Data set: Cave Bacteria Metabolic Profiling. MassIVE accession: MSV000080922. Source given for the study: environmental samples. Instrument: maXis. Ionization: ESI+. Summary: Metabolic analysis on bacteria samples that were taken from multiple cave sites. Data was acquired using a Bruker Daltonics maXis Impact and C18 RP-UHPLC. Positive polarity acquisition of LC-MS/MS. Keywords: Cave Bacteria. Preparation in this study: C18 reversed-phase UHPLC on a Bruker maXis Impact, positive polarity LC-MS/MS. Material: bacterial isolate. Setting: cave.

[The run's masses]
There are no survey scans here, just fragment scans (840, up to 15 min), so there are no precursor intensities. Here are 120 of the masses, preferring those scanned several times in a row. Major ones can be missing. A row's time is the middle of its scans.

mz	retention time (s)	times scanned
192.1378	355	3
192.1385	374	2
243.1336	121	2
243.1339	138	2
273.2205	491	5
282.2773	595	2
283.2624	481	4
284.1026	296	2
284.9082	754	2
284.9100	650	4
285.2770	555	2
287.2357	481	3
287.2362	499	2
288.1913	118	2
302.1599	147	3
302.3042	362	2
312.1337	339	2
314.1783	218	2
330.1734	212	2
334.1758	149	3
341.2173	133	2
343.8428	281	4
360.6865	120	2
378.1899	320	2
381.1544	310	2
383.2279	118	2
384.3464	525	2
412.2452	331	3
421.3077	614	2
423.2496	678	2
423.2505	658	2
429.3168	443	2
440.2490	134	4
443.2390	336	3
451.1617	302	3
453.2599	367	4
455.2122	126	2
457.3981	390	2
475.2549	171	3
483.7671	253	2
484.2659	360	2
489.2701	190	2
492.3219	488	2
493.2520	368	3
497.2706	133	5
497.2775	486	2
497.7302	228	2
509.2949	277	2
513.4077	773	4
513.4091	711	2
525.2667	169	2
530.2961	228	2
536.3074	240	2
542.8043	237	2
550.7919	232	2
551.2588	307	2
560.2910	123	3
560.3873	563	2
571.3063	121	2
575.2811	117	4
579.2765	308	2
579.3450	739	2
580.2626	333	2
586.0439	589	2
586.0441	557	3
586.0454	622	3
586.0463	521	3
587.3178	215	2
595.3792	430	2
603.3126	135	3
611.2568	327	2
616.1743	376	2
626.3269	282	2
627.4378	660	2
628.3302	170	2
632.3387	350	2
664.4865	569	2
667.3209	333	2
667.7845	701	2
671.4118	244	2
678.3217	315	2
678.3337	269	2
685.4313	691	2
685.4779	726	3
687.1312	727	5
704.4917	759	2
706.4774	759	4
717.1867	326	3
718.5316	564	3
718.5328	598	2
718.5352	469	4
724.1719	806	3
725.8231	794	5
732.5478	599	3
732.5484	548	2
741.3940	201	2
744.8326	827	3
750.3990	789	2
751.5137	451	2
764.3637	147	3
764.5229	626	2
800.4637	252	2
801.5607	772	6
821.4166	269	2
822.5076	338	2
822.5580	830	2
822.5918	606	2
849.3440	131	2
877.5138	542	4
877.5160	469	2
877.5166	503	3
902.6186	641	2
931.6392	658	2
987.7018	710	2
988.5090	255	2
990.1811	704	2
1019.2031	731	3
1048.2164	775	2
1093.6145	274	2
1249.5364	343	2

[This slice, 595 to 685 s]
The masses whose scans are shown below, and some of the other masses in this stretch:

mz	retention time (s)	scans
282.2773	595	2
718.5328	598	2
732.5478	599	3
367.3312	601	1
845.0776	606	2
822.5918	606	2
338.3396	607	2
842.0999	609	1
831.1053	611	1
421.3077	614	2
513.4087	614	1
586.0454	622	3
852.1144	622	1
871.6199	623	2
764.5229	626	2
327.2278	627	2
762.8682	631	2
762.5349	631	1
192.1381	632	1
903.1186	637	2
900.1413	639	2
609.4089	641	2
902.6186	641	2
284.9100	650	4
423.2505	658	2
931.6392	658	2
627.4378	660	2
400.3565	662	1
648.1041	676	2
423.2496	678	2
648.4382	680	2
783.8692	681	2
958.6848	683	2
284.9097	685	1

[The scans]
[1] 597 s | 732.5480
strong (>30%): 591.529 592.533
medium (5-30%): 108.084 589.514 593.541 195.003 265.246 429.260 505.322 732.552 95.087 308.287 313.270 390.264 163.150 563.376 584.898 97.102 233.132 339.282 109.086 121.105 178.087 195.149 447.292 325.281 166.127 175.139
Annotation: Probably PE 35:1, C40H78NO8P, as [M+H]+.
Peak assignments:
  732.552 C40H79NO8P+ precursor
  563.376 C29H56O8P+
  429.260 C19H42O8P+
  390.264 C23H36NO4+
  195.003 C5H8O6P+
  178.087 C10H12NO2+
  97.102 C7H13+
  95.087 C7H11+

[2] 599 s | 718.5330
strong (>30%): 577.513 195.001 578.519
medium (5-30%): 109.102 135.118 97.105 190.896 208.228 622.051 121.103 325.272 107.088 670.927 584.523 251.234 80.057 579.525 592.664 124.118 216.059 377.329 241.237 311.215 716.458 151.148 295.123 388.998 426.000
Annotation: Best ion formula, uncertain: C39H77NO8P+.
Peak assignments:
  325.272 C20H37O3+
  151.148 C11H19+
  135.118 C10H15+
  121.103 C9H13+
  109.102 C8H13+

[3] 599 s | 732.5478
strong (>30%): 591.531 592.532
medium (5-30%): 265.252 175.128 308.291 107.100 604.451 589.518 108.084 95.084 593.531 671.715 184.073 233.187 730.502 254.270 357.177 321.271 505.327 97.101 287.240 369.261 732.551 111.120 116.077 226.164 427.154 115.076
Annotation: Best ion formula, uncertain: C40H79NO8P+. Likely class: Glycerophospholipids.
Peak assignments:
  732.551 C40H79NO8P+ precursor
  593.531 C34H74O5P+
  592.532 C37H70NO4+
  591.531 C38H71O4+
  505.327 C26H50O7P+
  287.240 C20H31O+
  265.252 C18H33O+
  184.073 C5H15NO4P+
  115.076 C6H11O2+
  97.101 C7H13+
  95.084 C7H11+

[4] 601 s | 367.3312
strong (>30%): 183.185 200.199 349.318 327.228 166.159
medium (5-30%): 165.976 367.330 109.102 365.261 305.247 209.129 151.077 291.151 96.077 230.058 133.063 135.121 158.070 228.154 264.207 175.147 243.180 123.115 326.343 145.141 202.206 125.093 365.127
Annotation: Ranked ion formulas (unconfirmed): C22H43N2O2+, score 0.79. The first would be C22H42N2O2 as [M+H]+. Under C22H43N2O2+: assigned product ions: 349.318 C22H41N2O+, 200.199 C12H26NO+, 183.185 C11H23N2+, 175.147 C13H19+, 166.159 C11H20N+, 151.077 C9H11O2+, 133.063 C9H9O+, 109.102 C8H13+. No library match.

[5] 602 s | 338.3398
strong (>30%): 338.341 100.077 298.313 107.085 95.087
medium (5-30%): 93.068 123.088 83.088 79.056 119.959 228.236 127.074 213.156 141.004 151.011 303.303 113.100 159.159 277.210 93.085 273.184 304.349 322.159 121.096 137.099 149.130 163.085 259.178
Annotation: Losses from the precursor: H2O + NH3 to 303.303. Low-mass fragments fit 95.087 C7H11+, 83.088 C6H11+, 79.056 C6H7+. Ranked ion formulas (unconfirmed): C22H44NO+, score 0.38. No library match.

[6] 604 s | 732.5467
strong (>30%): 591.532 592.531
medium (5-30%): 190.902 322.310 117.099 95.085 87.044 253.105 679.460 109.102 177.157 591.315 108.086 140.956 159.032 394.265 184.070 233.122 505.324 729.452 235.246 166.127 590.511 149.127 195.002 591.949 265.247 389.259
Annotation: Best ion formula, uncertain: C40H79NO8P+.
Peak assignments:
  592.531 C37H70NO4+
  591.532 C38H71O4+
  505.324 C26H50O7P+
  322.310 C21H40NO+
  253.105 C13H17O5+
  109.102 C8H13+
  95.085 C7H11+
  87.044 C4H7O2+

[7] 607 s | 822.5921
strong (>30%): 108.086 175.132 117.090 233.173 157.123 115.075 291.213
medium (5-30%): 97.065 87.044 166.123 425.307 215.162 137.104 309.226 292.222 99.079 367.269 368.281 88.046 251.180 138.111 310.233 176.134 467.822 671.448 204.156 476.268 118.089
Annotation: Low-mass fragments fit 87.044 C4H7O2+. No confident formula. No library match.

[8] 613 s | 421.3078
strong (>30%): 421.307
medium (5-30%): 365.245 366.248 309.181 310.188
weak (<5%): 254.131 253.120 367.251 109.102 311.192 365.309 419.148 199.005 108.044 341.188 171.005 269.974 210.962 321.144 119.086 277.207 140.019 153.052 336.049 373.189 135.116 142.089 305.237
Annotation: Losses from the precursor: C4H8 to 365.245. Low-mass fragments fit 109.102 C8H13+. Ranked ion formulas (unconfirmed): C24H41N2O4+, score 0.09. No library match.

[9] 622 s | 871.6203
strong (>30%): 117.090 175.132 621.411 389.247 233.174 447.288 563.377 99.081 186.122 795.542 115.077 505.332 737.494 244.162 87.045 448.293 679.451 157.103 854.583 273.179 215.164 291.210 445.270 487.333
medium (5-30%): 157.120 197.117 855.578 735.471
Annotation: Low-mass fragments fit 115.077 C6H11O2+, 87.045 C4H7O2+. No confident formula. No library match.

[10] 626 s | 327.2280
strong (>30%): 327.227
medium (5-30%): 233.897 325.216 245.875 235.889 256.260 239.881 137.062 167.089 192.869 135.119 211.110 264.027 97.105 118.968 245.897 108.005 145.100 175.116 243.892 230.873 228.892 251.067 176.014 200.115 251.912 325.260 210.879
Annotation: Best ion formula, uncertain: C20H32NaO2+. Another ion of the same compound would help confirm this.

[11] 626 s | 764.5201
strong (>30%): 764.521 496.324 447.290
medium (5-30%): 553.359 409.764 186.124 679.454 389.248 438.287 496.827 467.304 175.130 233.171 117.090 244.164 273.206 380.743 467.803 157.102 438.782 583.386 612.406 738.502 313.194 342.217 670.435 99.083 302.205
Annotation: Best ion formula, uncertain: C41H76NNaO8P+.
Peak assignments:
  764.521 C41H76NNaO8P+ precursor
  273.206 C15H29O4+
  186.124 C11H17NNa+
  157.102 C12H13+
  117.090 C6H13O2+

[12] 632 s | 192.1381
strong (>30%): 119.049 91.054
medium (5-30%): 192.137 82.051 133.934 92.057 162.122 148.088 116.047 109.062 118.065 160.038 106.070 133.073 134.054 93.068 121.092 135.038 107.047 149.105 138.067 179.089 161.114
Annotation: Ion formula C12H18NO+; adduct and structure open. A better scan would help confirm this.
Peak assignments:
  192.137 C12H18NO+ precursor
  119.049 C8H7O+
  118.065 C8H8N+
  91.054 C7H7+

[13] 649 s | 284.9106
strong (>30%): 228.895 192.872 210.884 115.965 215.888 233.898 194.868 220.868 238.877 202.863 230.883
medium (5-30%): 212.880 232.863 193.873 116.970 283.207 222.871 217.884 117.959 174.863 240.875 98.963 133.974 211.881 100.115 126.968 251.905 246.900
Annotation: Likely inorganic or metal-containing ion.

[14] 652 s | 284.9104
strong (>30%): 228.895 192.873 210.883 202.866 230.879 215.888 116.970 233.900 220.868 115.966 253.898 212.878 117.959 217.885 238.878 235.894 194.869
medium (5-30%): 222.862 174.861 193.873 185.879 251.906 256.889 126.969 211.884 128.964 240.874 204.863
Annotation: Likely inorganic or metal-containing ion. A better scan would help confirm this.

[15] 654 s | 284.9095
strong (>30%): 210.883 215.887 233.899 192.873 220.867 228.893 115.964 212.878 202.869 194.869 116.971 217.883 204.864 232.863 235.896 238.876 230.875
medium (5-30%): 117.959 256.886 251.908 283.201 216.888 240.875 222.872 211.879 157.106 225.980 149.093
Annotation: Likely inorganic or metal-containing ion.

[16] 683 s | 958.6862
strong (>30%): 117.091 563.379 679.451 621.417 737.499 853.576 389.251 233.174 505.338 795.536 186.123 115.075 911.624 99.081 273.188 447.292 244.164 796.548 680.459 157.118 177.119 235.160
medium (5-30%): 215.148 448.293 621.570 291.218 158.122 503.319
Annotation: No confident formula. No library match.

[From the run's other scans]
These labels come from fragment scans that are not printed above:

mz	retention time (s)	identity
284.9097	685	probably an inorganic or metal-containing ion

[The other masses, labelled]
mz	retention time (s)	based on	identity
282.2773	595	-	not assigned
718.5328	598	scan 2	tentatively C39H77NO8P+
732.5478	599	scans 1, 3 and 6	likely PE 35:1, C40H78NO8P [M+H]+
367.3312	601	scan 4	not assigned
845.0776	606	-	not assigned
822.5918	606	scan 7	not assigned
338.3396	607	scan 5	not assigned
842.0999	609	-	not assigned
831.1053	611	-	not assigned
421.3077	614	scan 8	not assigned
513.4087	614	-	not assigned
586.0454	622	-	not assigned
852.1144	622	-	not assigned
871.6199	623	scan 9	not assigned
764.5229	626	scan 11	tentatively C41H76NNaO8P+
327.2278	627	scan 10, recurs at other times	tentatively C20H32NaO2+ (perhaps background, or a peak's tail)
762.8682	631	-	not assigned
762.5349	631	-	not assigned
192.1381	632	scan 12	probably C12H18NO+
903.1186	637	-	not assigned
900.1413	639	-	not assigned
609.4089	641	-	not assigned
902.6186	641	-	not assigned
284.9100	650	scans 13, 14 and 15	probably an inorganic or metal-containing ion
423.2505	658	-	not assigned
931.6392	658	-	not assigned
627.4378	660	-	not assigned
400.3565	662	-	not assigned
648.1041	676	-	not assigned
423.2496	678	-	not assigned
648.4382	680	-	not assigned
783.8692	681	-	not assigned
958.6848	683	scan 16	not assigned